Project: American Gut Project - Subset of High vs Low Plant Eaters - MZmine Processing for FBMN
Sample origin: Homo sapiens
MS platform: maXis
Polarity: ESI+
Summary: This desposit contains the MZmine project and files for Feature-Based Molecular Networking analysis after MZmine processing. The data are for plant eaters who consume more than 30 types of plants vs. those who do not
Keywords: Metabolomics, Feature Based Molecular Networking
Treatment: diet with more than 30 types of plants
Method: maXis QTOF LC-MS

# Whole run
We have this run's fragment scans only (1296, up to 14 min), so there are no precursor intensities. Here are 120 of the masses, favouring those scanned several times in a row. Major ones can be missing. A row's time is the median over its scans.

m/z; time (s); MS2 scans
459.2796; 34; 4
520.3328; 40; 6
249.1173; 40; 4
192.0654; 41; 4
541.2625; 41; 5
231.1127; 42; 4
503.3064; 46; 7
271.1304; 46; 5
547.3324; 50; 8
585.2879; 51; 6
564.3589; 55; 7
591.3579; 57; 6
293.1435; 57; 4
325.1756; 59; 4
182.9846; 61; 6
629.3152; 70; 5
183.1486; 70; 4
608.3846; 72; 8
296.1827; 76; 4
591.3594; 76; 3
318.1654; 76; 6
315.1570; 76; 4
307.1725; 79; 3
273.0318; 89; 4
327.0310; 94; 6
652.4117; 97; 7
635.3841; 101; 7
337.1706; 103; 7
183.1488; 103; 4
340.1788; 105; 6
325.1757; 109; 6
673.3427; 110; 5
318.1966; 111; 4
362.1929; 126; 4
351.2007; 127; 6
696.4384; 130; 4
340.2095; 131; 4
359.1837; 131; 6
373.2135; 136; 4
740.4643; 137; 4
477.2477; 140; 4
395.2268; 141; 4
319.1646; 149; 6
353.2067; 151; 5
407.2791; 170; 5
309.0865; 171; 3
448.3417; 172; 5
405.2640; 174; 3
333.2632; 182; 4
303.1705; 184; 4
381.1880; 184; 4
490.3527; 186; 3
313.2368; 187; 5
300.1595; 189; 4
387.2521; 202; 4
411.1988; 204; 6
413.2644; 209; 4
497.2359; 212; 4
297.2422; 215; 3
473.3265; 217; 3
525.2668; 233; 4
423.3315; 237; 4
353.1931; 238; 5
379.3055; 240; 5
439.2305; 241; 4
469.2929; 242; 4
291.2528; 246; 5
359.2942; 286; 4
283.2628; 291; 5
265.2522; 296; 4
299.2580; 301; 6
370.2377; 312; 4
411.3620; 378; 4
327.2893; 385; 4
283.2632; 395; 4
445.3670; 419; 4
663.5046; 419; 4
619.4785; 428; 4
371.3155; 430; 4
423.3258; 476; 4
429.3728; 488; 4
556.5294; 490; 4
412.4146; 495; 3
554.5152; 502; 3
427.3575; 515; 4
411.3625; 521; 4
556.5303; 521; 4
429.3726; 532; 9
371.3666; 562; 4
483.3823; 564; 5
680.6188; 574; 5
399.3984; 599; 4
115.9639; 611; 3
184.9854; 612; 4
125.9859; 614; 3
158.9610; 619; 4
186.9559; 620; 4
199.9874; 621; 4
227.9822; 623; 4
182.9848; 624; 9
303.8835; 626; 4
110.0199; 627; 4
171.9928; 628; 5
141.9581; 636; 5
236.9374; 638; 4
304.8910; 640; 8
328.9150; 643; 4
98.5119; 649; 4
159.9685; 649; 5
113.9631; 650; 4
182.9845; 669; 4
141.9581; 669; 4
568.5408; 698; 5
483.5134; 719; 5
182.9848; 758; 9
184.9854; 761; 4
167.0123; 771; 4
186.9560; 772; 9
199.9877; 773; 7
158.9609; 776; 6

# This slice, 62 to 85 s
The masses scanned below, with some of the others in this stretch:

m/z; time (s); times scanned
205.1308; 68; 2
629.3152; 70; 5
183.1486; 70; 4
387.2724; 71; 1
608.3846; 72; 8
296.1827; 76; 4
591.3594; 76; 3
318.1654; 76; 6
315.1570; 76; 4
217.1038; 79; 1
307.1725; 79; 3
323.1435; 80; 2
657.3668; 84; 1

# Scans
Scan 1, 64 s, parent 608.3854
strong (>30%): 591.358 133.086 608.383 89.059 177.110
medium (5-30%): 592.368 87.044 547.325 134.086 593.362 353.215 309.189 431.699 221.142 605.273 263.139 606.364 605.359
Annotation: [M+NH4]+ of C26H54O14, probably HO-PEG13-OH, OCCOCCOCCOCCOCCOCCOCCOCCOCCOCCOCCOCCOCCO. This scan alone may not settle the call. Confidence 0.79.
Structure candidates for C26H54O14 [M+NH4]+, most likely first: HO-PEG13-OH, OCCOCCOCCOCCOCCOCCOCCOCCOCCOCCOCCOCCOCCO, p=79% | not listed, p=21%
Assigned peaks: 87.044: C4H7O2+ | 89.059: C4H9O2+ from *CCOCCO | 133.086: C6H13O3+ from *CCOCCOCCO | 309.189: C14H29O7+ from *CCOCCOCCOCCOCCOCCOCCO | 591.358: C26H55O14+ | 608.383: C26H58NO14+ (precursor)

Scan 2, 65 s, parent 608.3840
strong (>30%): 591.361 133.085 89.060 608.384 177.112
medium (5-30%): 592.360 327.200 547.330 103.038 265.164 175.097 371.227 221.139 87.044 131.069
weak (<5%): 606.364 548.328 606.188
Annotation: Ion formula C26H58NO14+; adduct and structure open. Confidence 1.00. Likely class: Organooxygen compounds.
Assigned peaks: 87.044: C4H7O2+ | 89.060: C4H9O2+ | 103.038: C4H7O3+ | 131.069: C6H11O3+ | 133.085: C6H13O3+ | 175.097: C8H15O4+ | 177.112: C8H17O4+ | 221.139: C10H21O5+ | 265.164: C12H25O6+ | 327.200: C14H31O8+ | 371.227: C16H35O9+ | 547.330: C24H51O13+ | 548.328: C23H50NO13+ | 608.384: C26H58NO14+ (precursor)

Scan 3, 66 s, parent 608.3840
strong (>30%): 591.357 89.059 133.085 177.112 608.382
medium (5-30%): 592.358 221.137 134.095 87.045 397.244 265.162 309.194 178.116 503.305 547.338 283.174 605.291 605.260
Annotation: [M+NH4]+ of C26H54O14, probably HO-PEG13-OH, OCCOCCOCCOCCOCCOCCOCCOCCOCCOCCOCCOCCOCCO. Confidence 0.83.
Structure candidates for C26H54O14 [M+NH4]+, most likely first: HO-PEG13-OH, OCCOCCOCCOCCOCCOCCOCCOCCOCCOCCOCCOCCOCCO, p=83% | not listed, p=17%
Assigned peaks: 89.059: C4H9O2+ from *CCOCCO | 133.085: C6H13O3+ from *CCOCCOCCO | 177.112: C8H17O4+ from *CCOCCOCCOCCO | 221.137: C10H21O5+ from *CCOCCOCCOCCOCCO | 283.174: C12H27O7+ from *OCCOCCOCCOCCOCCOCCO | 503.305: C22H47O12+ from *OCCOCCOCCOCCOCCOCCOCCOCCOCCOCCOCCO | 591.357: C26H55O14+ | 608.382: C26H58NO14+ (precursor)

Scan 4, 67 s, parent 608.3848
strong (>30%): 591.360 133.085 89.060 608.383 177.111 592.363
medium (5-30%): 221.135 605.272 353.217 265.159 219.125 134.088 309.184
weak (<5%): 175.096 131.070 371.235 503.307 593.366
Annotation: Ion formula C26H58NO14+; adduct and structure open.

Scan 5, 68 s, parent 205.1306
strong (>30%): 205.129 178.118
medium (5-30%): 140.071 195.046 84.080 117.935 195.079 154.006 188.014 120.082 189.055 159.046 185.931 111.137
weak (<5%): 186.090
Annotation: Ion formula C10H18N2NaO+; adduct and structure open. Another ion of the same compound would help confirm this.

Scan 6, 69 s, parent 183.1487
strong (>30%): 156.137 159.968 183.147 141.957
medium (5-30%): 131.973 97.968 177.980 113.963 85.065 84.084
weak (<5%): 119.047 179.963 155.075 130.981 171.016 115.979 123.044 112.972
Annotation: C10H19N2O+; most likely C10H18N2O as [M+H]+. No structure assigned. Some main peaks are unassigned, so the spectrum may be mixed.

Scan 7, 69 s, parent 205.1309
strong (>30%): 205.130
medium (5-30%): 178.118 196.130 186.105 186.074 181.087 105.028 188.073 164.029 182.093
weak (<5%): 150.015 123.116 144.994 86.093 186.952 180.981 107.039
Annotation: Comes out with scan 6, and together they fit one molecule, C10H18N2O, as [M+H]+ there and [M+Na]+ here. So this ion is probably C10H18N2NaO+.

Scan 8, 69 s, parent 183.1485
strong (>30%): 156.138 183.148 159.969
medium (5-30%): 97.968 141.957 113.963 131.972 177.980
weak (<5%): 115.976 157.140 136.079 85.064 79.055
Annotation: C10H19N2O+; most likely C10H18N2O as [M+H]+. No structure assigned.

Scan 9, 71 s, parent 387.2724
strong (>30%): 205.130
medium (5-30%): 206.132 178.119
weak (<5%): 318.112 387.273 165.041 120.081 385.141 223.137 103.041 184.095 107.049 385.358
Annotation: Appears at about the same time as scan 6, and together they fit one molecule, C10H18N2O, as [M+H]+ there and [2M+Na]+ here. So this ion is probably C20H36N4NaO2+.
Assigned peaks: 120.081: C8H10N+ | 178.119: C9H17NNaO+ | 205.130: C10H18N2NaO+ | 387.273: C20H36N4NaO2+ (precursor)

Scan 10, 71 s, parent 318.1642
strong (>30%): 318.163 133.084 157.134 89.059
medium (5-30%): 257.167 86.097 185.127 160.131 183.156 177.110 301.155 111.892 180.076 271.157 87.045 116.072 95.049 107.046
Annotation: Fragments with one fitting formula: 95.049 C6H7O+, 89.059 C4H9O2+. Often a marker: 89.059 (polyethylene glycol unit); isomers are possible. Formula: undetermined. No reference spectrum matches.

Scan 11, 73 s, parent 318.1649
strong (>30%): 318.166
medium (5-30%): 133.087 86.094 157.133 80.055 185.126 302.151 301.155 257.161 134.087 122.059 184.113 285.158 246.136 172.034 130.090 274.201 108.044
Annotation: Fragments with one fitting formula: 157.133 C8H17N2O+, 122.059 C7H8NO+, 108.044 C6H6NO+. Formula: undetermined. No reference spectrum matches.

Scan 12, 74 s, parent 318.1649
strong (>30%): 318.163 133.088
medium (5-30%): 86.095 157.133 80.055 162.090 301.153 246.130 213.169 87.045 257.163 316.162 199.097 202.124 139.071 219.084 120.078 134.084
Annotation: Formula: undetermined. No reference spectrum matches.

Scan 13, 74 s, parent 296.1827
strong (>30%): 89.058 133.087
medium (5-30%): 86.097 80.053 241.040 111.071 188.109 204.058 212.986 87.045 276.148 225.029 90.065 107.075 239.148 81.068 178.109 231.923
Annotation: Best ion formula, uncertain: C14H27NNaO4+. Another ion of the same compound would help confirm this.

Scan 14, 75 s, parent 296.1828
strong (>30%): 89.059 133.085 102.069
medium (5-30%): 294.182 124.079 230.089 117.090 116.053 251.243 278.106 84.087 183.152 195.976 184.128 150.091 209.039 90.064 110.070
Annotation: Best ion formula, uncertain: C14H27NNaO4+. Another ion of the same compound would help confirm this.

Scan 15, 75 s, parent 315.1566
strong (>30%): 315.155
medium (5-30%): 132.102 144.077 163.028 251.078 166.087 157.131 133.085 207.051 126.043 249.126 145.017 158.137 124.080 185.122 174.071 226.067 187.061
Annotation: Fragments with one fitting formula: 133.085 C6H13O3+, 132.102 C6H14NO2+. Often a marker: 133.085 (polyethylene glycol unit); isomers are possible. Formula: undetermined. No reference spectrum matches.

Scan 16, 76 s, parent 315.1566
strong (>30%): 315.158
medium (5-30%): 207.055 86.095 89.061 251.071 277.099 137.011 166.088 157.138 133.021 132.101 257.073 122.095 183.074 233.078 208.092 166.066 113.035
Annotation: Fragments with one fitting formula: 122.095 C8H12N+. Formula: undetermined. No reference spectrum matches.

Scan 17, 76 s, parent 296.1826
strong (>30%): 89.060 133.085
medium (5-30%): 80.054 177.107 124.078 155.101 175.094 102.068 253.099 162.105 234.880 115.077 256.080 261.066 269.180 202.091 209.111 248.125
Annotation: Fragments with one fitting formula: 133.085 C6H13O3+, 89.060 C4H9O2+. Often a marker: 133.085 (polyethylene glycol unit), 89.060 (polyethylene glycol unit); isomers are possible. Formula: undetermined. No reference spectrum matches.

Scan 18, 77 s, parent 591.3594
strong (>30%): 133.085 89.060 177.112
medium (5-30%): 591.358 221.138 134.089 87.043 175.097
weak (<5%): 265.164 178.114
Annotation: This mass peaks at the same time as that of scan 1, and together they fit one molecule, C26H54O14, as [M+NH4]+ there and [M+H]+ here. Neutral formula C26H54O14 ([M+H]+); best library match HO-PEG13-OH, SMILES C(COCCOCCOCCOCCOCCOCCOCCOCCOCCOCCO)OCCOCCO.
Assigned peaks: 87.043: C4H7O2+ | 89.060: C4H9O2+ from *CCOCCO | 133.085: C6H13O3+ from *CCOCCOCCO | 175.097: C8H15O4+ | 177.112: C8H17O4+ from *CCOCCOCCOCCO | 221.138: C10H21O5+ from *CCOCCOCCOCCOCCO | 265.164: C12H25O6+ from *CCOCCOCCOCCOCCOCCO | 591.358: C26H55O14+ (precursor)

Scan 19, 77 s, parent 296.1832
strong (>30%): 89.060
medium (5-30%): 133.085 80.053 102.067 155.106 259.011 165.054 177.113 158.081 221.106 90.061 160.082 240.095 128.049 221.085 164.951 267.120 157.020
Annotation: Fragments with one fitting formula: 158.081 C7H12NO3+, 89.060 C4H9O2+. Often a marker: 89.060 (polyethylene glycol unit); isomers are possible. Formula: undetermined. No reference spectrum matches.

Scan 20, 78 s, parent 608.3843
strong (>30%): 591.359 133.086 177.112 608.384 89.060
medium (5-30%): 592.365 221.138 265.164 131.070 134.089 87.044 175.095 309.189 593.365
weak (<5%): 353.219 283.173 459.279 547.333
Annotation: [M+NH4]+ of C26H54O14, probably HO-PEG13-OH, OCCOCCOCCOCCOCCOCCOCCOCCOCCOCCOCCOCCOCCO. Confidence 0.86. Likely class: Organooxygen compounds.
Structure candidates for C26H54O14 [M+NH4]+, most likely first: HO-PEG13-OH, OCCOCCOCCOCCOCCOCCOCCOCCOCCOCCOCCOCCOCCO, p=86% | not listed, p=14%
Assigned peaks: 87.044: C4H7O2+ | 89.060: C4H9O2+ from *CCOCCO | 131.070: C6H11O3+ | 133.086: C6H13O3+ from *CCOCCOCCO | 175.095: C8H15O4+ | 177.112: C8H17O4+ from *CCOCCOCCOCCO | 221.138: C10H21O5+ from *CCOCCOCCOCCOCCO | 265.164: C12H25O6+ from *CCOCCOCCOCCOCCOCCO | 309.189: C14H29O7+ from *CCOCCOCCOCCOCCOCCOCCO | 459.279: C20H43O11+ from *OCCOCCOCCOCCOCCOCCOCCOCCOCCOCCO | 591.359: C26H55O14+ | 608.384: C26H58NO14+ (precursor)

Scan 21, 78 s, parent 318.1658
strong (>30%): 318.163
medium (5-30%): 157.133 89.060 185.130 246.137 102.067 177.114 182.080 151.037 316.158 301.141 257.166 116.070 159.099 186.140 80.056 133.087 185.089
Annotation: Fragments with one fitting formula: 116.070 C5H10NO2+, 89.060 C4H9O2+. Often a marker: 89.060 (polyethylene glycol unit); isomers are possible. Formula: undetermined. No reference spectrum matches.

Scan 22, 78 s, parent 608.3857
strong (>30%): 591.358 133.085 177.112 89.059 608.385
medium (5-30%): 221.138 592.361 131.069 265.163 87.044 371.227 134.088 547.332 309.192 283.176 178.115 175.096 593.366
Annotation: [M+NH4]+ of C26H54O14, probably HO-PEG13-OH, OCCOCCOCCOCCOCCOCCOCCOCCOCCOCCOCCOCCOCCO. Confidence 0.86.
Structure candidates for C26H54O14 [M+NH4]+, most likely first: HO-PEG13-OH, OCCOCCOCCOCCOCCOCCOCCOCCOCCOCCOCCOCCOCCO, p=86% | not listed, p=14%
Assigned peaks: 87.044: C4H7O2+ | 89.059: C4H9O2+ from *CCOCCO | 131.069: C6H11O3+ | 133.085: C6H13O3+ from *CCOCCOCCO | 175.096: C8H15O4+ | 177.112: C8H17O4+ from *CCOCCOCCOCCO | 221.138: C10H21O5+ from *CCOCCOCCOCCOCCO | 371.227: C16H35O9+ from *OCCOCCOCCOCCOCCOCCOCCOCCO | 547.332: C24H51O13+ from *OCCOCCOCCOCCOCCOCCOCCOCCOCCOCCOCCOCCO | 591.358: C26H55O14+ | 608.385: C26H58NO14+ (precursor)

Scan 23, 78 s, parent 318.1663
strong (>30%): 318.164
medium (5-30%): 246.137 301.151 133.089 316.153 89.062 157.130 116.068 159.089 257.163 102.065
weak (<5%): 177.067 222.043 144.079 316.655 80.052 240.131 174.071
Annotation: Best ion formula, uncertain: C13H24N3O6+. This spectrum alone may not be enough to confirm it.

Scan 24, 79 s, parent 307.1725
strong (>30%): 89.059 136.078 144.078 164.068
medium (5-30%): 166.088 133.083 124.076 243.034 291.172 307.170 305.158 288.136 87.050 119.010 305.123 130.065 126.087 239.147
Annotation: Fragments with one fitting formula: 89.059 C4H9O2+. Often a marker: 89.059 (polyethylene glycol unit); isomers are possible. Formula: undetermined. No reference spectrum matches.

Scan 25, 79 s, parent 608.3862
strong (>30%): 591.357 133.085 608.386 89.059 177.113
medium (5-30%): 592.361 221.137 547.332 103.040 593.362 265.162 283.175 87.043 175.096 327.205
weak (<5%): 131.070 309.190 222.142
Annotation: [M+NH4]+ of C26H54O14, probably HO-PEG13-OH, OCCOCCOCCOCCOCCOCCOCCOCCOCCOCCOCCOCCOCCO. Confidence 0.86. Likely class: Organooxygen compounds.
Structure candidates for C26H54O14 [M+NH4]+, most likely first: HO-PEG13-OH, OCCOCCOCCOCCOCCOCCOCCOCCOCCOCCOCCOCCOCCO, p=86% | not listed, p=14%
Assigned peaks: 87.043: C4H7O2+ | 89.059: C4H9O2+ from *CCOCCO | 131.070: C6H11O3+ | 133.085: C6H13O3+ from *CCOCCOCCO | 175.096: C8H15O4+ | 221.137: C10H21O5+ from *CCOCCOCCOCCOCCO | 283.175: C12H27O7+ from *OCCOCCOCCOCCOCCOCCO | 309.190: C14H29O7+ from *CCOCCOCCOCCOCCOCCOCCO | 547.332: C24H51O13+ from *OCCOCCOCCOCCOCCOCCOCCOCCOCCOCCOCCOCCO | 591.357: C26H55O14+ | 608.386: C26H58NO14+ (precursor)

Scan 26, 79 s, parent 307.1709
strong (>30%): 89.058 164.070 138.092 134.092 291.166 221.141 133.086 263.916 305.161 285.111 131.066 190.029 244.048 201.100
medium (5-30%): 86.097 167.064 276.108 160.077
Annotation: Formula: undetermined. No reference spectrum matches.

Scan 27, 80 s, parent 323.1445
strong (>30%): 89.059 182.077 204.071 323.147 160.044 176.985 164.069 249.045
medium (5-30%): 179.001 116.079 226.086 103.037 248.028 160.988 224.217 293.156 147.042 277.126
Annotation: Fragments with one fitting formula: 89.059 C4H9O2+. Often a marker: 89.059 (polyethylene glycol unit); isomers are possible. Formula: undetermined. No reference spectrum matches.

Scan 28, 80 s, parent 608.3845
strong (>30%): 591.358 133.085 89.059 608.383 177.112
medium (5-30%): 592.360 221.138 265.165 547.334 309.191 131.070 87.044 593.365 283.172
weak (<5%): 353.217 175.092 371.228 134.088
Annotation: [M+NH4]+ of C26H54O14, probably HO-PEG13-OH, OCCOCCOCCOCCOCCOCCOCCOCCOCCOCCOCCOCCOCCO. Confidence 0.86. Likely class: Organooxygen compounds.
Structure candidates for C26H54O14 [M+NH4]+, most likely first: HO-PEG13-OH, OCCOCCOCCOCCOCCOCCOCCOCCOCCOCCOCCOCCOCCO, p=86% | not listed, p=14%
Assigned peaks: 87.044: C4H7O2+ | 89.059: C4H9O2+ from *CCOCCO | 131.070: C6H11O3+ | 133.085: C6H13O3+ from *CCOCCOCCO | 177.112: C8H17O4+ from *CCOCCOCCOCCO | 221.138: C10H21O5+ from *CCOCCOCCOCCOCCO | 265.165: C12H25O6+ from *CCOCCOCCOCCOCCOCCO | 309.191: C14H29O7+ from *CCOCCOCCOCCOCCOCCOCCO | 591.358: C26H55O14+ | 608.383: C26H58NO14+ (precursor)

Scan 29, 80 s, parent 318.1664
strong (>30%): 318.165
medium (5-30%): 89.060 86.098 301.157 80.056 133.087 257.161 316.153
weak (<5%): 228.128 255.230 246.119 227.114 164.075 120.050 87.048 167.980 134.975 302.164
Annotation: Fragments with one fitting formula: 89.060 C4H9O2+. Often a marker: 89.060 (polyethylene glycol unit); isomers are possible. Formula: undetermined. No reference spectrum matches.

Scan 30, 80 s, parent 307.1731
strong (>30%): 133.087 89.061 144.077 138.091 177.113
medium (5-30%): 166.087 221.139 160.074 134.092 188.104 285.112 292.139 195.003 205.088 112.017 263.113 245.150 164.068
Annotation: Fragments with one fitting formula: 138.091 C8H12NO+. Formula: undetermined. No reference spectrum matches.

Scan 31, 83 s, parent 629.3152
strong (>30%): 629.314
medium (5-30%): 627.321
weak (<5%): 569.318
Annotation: This mass peaks at the same time as that of scan 1, and the two masses fit one molecule, C26H54O14, as [M+NH4]+ there and [M+K]+ here. So this ion is probably C26H54KO14+.

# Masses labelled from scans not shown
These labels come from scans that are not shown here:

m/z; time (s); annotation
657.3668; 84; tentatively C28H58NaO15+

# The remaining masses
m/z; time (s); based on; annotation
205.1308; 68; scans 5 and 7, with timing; probably [M+Na]+ of the molecule that gives 183.1486 (C10H18N2O)
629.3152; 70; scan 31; tentatively C26H54KO14+
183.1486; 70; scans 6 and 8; probably C10H18N2O [M+H]+ (the spectrum may be mixed)
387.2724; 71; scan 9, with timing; probably [2M+Na]+ of the molecule that gives 183.1486 (C10H18N2O)
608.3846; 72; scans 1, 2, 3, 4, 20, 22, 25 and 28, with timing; probably [M+NH4]+ of the molecule that gives 591.3594 (putatively HO-PEG13-OH), usually a lab contaminant
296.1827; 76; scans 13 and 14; tentatively C14H27NNaO4+
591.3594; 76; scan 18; putatively HO-PEG13-OH, C26H54O14 [M+H]+, usually a lab contaminant
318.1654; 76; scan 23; tentatively C13H24N3O6+
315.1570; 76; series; likely a PEG-type polymer or detergent, one of a series with steps of C2H4O
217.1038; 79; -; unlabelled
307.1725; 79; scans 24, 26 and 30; unlabelled
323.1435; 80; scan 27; unlabelled

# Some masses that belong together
- At 70 s, 3 masses probably come from one molecule, C10H18N2O: 183.1486 [M+H]+, 205.1308 [M+Na]+ and 387.2724 [2M+Na]+.
- At 76 s, 2 masses probably come from one molecule, putatively HO-PEG13-OH (C26H54O14), usually a lab contaminant: 591.3594 [M+H]+ and 608.3846 [M+NH4]+.